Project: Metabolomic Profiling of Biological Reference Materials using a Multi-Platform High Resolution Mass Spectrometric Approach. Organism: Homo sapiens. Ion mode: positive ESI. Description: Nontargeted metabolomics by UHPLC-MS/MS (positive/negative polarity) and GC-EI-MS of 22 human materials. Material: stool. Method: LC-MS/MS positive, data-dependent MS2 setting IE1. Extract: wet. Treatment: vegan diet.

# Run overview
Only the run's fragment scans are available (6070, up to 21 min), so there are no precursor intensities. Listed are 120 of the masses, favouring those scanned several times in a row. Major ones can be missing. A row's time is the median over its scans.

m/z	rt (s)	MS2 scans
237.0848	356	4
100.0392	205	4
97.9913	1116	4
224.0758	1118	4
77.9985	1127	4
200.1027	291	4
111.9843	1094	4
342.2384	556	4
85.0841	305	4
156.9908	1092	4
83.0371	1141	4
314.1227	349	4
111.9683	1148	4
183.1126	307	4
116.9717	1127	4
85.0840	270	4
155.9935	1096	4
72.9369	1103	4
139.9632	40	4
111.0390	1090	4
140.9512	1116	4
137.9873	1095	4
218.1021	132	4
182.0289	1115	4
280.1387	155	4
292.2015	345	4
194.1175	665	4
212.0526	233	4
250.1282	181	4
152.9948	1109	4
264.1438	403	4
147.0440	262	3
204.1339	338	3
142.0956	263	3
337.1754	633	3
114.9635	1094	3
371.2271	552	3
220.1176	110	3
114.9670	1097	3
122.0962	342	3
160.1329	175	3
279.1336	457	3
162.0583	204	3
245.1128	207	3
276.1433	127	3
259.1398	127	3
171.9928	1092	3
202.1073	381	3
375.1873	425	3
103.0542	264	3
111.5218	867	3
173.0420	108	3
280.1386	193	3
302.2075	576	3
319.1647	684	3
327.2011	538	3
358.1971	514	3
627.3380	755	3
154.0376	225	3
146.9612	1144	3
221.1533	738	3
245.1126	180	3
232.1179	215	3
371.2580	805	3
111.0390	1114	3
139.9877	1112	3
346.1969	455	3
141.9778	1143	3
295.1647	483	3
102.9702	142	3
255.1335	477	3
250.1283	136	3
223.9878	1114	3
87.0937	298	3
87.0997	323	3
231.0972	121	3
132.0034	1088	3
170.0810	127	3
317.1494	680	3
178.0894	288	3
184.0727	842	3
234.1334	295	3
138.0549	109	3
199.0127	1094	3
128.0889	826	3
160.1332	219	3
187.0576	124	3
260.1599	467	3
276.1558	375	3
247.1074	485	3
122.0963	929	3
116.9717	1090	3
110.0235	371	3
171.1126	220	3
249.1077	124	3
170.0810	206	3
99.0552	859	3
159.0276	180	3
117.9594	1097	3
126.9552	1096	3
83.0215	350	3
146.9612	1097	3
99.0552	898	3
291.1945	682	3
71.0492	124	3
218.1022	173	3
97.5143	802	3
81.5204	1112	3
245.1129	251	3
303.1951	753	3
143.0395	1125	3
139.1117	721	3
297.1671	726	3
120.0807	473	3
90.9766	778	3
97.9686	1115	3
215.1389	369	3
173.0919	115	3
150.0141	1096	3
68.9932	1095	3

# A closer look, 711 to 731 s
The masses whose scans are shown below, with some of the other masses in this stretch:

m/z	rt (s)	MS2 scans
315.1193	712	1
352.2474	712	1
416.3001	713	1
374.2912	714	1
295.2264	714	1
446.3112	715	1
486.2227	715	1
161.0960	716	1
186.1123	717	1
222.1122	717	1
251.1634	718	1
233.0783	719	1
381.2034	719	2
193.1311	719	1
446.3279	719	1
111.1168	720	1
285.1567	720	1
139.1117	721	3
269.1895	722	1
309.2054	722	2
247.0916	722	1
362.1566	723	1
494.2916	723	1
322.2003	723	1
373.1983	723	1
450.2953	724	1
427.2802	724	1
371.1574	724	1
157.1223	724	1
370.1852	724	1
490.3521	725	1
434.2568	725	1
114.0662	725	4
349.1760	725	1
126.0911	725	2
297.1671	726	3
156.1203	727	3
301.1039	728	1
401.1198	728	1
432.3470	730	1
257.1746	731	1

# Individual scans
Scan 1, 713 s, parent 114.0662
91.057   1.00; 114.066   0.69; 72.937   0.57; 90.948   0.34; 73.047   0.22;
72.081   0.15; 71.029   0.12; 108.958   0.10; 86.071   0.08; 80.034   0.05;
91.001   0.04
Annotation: Tentative composition C4H8N3O+. The call may need more than this one scan. Much of the strong signal is not assigned to this ion.

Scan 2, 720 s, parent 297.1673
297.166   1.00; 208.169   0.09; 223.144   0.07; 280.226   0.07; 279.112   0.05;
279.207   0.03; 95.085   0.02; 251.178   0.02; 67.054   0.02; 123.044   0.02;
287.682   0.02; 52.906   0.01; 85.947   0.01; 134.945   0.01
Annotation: Low-mass fragments fit 95.085 C7H11+, 67.054 C5H7+.

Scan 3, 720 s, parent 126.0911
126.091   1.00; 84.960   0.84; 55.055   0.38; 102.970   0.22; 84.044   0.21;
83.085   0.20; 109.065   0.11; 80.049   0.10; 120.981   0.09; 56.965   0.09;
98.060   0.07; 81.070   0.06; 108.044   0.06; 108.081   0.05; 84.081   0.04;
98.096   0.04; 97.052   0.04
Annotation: Ion formula C7H12NO+; adduct and structure open.

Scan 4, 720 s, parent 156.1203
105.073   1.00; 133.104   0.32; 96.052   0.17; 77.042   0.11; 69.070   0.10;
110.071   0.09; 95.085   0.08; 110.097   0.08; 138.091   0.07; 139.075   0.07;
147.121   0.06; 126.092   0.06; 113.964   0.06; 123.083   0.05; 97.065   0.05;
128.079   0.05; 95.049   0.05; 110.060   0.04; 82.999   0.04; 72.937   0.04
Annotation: Unknown.

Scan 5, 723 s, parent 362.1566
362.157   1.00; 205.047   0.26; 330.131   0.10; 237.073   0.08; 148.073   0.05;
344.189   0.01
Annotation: C17H25NNaO6+; most likely C17H25NO6 as [M+Na]+. No structure assigned.
Annotated peaks: 148.073 C7H11NNaO+ | 205.047 C9H10NaO4+ loss of C8H15NO2 | 237.073 C10H14NaO5+ loss of C7H11NO | 330.131 C16H21NNaO5+ loss of CH4O | 362.157 C17H25NNaO6+ precursor

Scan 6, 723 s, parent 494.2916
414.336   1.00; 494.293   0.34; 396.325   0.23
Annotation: C27H44NO5S+; most likely C27H43NO5S as [M+H]+. No structure assigned.
Annotated peaks: 396.325 C27H42NO+ loss of H2O4S | 414.336 C27H44NO2+ loss of SO3 | 494.293 C27H44NO5S+ precursor
Structure candidates for C27H43NO5S [M+H]+, most likely first: CC1CCC2C(C)C3CCC4C(CC5C4CC(=O)C4CC(OS(=O)(=O)O)CCC45C)C3CN2C1 (in silico): 0.10 | CC1CCC2C(C)C3CCC4C(CC5C4CC(OS(=O)(=O)O)C4CC(=O)CCC45C)C3CN2C1 (in silico): 0.03 | something else: 0.87

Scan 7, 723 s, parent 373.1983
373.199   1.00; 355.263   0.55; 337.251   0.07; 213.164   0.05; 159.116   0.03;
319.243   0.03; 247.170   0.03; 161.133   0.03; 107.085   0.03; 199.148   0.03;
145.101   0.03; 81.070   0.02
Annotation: C20H30NaO5+; most likely C20H30O5 as [M+Na]+. No structure assigned.

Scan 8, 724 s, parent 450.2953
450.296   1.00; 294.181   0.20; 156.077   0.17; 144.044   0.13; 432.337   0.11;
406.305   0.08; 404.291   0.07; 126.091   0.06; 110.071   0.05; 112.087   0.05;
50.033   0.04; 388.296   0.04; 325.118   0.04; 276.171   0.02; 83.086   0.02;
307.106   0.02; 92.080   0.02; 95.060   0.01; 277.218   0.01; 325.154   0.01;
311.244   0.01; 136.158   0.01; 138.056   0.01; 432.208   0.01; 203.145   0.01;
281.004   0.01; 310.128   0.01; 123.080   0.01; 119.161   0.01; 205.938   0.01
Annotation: C24H40N3O5+; most likely C24H39N3O5 as [M+H]+. No structure assigned.
Annotated peaks: 83.086 C6H11+ | 95.060 C5H7N2+ | 110.071 C5H8N3+ | 112.087 C5H10N3+ | 123.080 C8H11O+ | 126.091 C7H12NO+ | 138.056 C7H8NO2+ | 144.044 C9H6NO+ | 156.077 C6H10N3O2+ | 276.171 C15H22N3O2+ loss of C9H18O3 | 294.181 C15H24N3O3+ loss of C9H16O2 | 388.296 C23H38N3O2+ loss of CH2O3 | 404.291 C23H38N3O3+ loss of CH2O2 | 406.305 C23H40N3O3+ loss of CO2 | 450.296 C24H40N3O5+ precursor

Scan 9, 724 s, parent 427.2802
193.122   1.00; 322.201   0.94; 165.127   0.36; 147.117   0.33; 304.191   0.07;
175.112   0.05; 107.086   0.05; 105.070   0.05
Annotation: C22H39N2O6+; most likely C22H35NO6 as [M+NH4]+. No structure assigned.
Annotated peaks: 105.070 C8H9+ | 107.086 C8H11+ | 147.117 C11H15+ | 165.127 C11H17O+ | 175.112 C12H15O+ | 193.122 C12H17O2+ | 322.201 C18H28NO4+ loss of C4H11NO2

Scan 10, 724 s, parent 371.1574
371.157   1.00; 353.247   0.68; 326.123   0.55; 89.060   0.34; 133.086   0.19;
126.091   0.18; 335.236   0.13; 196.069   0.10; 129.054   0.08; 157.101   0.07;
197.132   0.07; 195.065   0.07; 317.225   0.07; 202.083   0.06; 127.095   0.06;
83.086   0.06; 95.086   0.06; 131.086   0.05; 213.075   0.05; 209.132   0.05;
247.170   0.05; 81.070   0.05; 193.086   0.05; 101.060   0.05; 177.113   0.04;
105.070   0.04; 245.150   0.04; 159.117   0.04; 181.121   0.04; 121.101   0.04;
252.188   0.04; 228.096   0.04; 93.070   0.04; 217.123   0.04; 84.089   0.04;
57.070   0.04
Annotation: C18H24N2NaO5+; most likely C18H24N2O5 as [M+Na]+. No structure assigned. This ion alone may not settle the call.
Annotated peaks: 57.070 C4H9+ | 81.070 C6H9+ | 83.086 C6H11+ | 93.070 C7H9+ | 95.086 C7H11+ | 101.060 C5H9O2+ | 105.070 C8H9+ | 121.101 C9H13+ | 126.091 C7H12NO+ | 129.054 C6H9O3+ | 131.086 C10H11+ | 157.101 C12H13+ | 159.117 C12H15+ | 193.086 C11H13O3+ loss of C7H11N2NaO2 | 195.065 C10H11O4+ loss of C8H13N2NaO | 197.132 C15H17+ loss of C3H7N2NaO5 | 202.083 C10H13NNaO2+ loss of C8H11NO3 | 209.132 C16H17+ loss of C2H7N2NaO5 | 213.075 C10H13O5+ loss of C8H11N2Na | 217.123 C14H17O2+ loss of C4H7N2NaO3 | 326.123 C16H19N2NaO4+• | 371.157 C18H24N2NaO5+ precursor

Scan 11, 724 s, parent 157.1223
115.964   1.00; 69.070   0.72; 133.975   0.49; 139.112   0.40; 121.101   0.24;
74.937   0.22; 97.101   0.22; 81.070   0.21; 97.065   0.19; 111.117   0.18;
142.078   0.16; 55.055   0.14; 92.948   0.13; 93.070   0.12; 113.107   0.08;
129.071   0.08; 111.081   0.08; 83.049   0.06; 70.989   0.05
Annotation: Ion formula C9H17O2+; adduct and structure open.
Annotated peaks: 55.055 C4H7+ loss of C5H10O2 | 69.070 C5H9+ loss of C4H8O2 | 81.070 C6H9+ loss of C3H8O2 | 83.049 C5H7O+ loss of C4H10O | 93.070 C7H9+ | 97.065 C6H9O+ loss of C3H8O | 97.101 C7H13+ loss of C2H4O2 | 111.081 C7H11O+ loss of C2H6O | 111.117 C8H15+ loss of CH2O2 | 121.101 C9H13+ loss of 2 H2O | 139.112 C9H15O+ loss of H2O
Structure candidates for C9H16O2 [M+H]+, most likely first: Delta-nonalactone, CCCCC1CCCC(=O)O1: 0.35 | -Nonanolactone, CCCCCC1CCC(=O)O1: 0.09 | 3-Methyl-4-octanolide, CCCCC1OC(=O)CC1C: 0.08 | 4-hexyloxetan-2-one, CCCCCCC1CC(=O)O1: 0.04 | something else: 0.44

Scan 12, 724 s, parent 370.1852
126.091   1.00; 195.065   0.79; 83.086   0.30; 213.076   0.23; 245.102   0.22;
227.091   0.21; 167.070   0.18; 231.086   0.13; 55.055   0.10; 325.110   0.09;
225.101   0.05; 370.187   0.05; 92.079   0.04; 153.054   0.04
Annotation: Tentative formulas, best first: C18H28NO7+ 0.76. Assuming C18H28NO7+: fragment formulas: 245.102 C11H17O6+, 231.086 C10H15O6+, 227.091 C11H15O5+, 213.076 C10H13O5+, 195.065 C10H11O4+, 167.070 C9H11O3+, 153.054 C8H9O3+, 83.086 C6H11+, 55.055 C4H7+.

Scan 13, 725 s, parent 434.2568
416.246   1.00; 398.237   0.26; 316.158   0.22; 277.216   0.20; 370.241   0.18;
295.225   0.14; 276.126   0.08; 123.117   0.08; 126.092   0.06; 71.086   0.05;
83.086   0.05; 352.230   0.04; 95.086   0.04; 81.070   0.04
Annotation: C21H40NO6S+; most likely C21H39NO6S as [M+H]+. No structure assigned.
Annotated peaks: 71.086 C5H11+ | 81.070 C6H9+ | 83.086 C6H11+ | 95.086 C7H11+ | 123.117 C9H15+ | 126.092 C7H12NO+ | 276.126 C12H22NO4S+ loss of C9H18O2 | 277.216 C18H29O2+ | 316.158 C15H26NO4S+ loss of C6H14O2 | 352.230 C20H34NO2S+ | 370.241 C20H36NO3S+ loss of CH2O2 + H2O | 398.237 C21H36NO4S+ loss of 2 H2O | 416.246 C21H38NO5S+ loss of H2O

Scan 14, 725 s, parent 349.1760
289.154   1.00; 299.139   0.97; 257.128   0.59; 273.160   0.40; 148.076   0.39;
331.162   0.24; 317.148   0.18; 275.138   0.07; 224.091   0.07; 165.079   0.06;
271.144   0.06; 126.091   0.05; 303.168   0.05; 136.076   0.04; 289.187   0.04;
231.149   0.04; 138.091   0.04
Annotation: Appears at about the same time as scan 10, and together they fit one molecule, C18H24N2O5, as [M+Na]+ there and [M+H]+ here. The ion is then C18H25N2O5+.
Annotated peaks: 126.091 C7H12NO+ | 136.076 C8H10NO+ | 138.091 C8H12NO+ | 148.076 C9H10NO+ | 224.091 C11H14NO4+ loss of C7H11NO | 231.149 C14H19N2O+ loss of C4H6O4 | 257.128 C15H17N2O2+ loss of C3H8O3 | 271.144 C16H19N2O2+ loss of C2H6O3 | 273.160 C16H21N2O2+ loss of C2H4O3 | 275.138 C15H19N2O3+ loss of C3H6O2 | 289.154 C16H21N2O3+ loss of C2H4O2 | 299.139 C17H19N2O3+ | 317.148 C17H21N2O4+ loss of CH4O

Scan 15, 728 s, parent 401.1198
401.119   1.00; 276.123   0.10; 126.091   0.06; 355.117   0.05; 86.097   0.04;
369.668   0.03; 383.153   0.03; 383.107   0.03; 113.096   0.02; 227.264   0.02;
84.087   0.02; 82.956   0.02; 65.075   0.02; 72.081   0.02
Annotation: Low-mass fragments fit 126.091 C7H12NO+, 113.096 C7H13O+, 86.097 C5H12N+, 72.081 C4H10N+.

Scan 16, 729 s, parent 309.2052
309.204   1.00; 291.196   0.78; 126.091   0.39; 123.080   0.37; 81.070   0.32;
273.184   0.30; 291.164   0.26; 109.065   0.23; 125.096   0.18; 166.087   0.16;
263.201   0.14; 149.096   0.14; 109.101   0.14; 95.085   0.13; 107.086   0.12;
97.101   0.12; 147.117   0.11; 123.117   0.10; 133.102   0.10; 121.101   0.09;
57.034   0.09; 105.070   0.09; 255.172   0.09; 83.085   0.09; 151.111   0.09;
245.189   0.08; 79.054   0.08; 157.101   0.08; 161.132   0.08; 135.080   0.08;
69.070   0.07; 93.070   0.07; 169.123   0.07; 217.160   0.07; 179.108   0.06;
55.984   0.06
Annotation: Ion formula C18H29O4+; adduct and structure open.
Annotated peaks: 57.034 C3H5O+ | 69.070 C5H9+ | 79.054 C6H7+ | 81.070 C6H9+ | 83.085 C6H11+ | 93.070 C7H9+ | 95.085 C7H11+ | 97.101 C7H13+ | 105.070 C8H9+ | 107.086 C8H11+ | 109.065 C7H9O+ | 109.101 C8H13+ | 121.101 C9H13+ loss of C9H16O4 | 123.080 C8H11O+ loss of C10H18O3 | 123.117 C9H15+ loss of C9H14O4 | 125.096 C8H13O+ loss of C10H16O3 | 133.102 C10H13+ loss of C8H16O4 | 135.080 C9H11O+ loss of C9H18O3 | 147.117 C11H15+ loss of C7H14O4 | 149.096 C10H13O+ loss of C8H16O3 | 151.111 C10H15O+ loss of C8H14O3 | 157.101 C12H13+ | 161.132 C12H17+ loss of C6H12O4 | 169.123 C10H17O2+ loss of C8H12O2 | 179.108 C11H15O2+ loss of C7H14O2 | 245.189 C17H25O+ loss of CH2O2 + H2O | 263.201 C17H27O2+ loss of CH2O2 | 273.184 C18H25O2+ loss of 2 H2O | 291.196 C18H27O3+ loss of H2O | 309.204 C18H29O4+ precursor

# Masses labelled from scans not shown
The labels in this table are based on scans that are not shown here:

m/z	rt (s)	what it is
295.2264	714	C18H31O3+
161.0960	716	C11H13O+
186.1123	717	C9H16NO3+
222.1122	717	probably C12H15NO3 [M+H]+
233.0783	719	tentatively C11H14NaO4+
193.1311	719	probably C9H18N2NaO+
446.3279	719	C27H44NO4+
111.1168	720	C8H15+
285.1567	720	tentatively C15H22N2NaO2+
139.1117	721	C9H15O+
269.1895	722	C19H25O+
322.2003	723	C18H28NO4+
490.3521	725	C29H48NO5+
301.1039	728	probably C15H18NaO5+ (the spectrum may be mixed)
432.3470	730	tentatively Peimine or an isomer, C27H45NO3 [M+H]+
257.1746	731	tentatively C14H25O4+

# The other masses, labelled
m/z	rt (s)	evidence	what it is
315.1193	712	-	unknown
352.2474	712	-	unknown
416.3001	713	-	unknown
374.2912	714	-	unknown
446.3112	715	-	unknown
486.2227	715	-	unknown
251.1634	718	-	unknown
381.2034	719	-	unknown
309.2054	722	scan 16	C18H29O4+
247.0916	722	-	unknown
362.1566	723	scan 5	probably C17H25NO6 [M+Na]+
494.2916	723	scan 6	probably C27H43NO5S [M+H]+
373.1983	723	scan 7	probably C20H30O5 [M+Na]+
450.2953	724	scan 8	probably C24H39N3O5 [M+H]+
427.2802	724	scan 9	probably C22H35NO6 [M+NH4]+
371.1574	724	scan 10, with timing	probably [M+Na]+ of the molecule that gives 349.1760 (C18H24N2O5)
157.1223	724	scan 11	C9H17O2+
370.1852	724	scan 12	unknown
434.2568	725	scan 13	probably C21H39NO6S [M+H]+
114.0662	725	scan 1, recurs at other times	tentatively C4H8N3O+ (the spectrum may be mixed) (perhaps background, or a peak's tail)
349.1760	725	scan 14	probably C18H24N2O5 [M+H]+
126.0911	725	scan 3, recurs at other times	probably C7H12NO+ (perhaps background, or a peak's tail)
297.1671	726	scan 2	unknown
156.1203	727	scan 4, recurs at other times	unknown (perhaps background, or a peak's tail)
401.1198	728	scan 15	unknown

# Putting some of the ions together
- At 725 s, 2 masses probably come from one molecule, C18H24N2O5: 349.1760 [M+H]+ and 371.1574 [M+Na]+.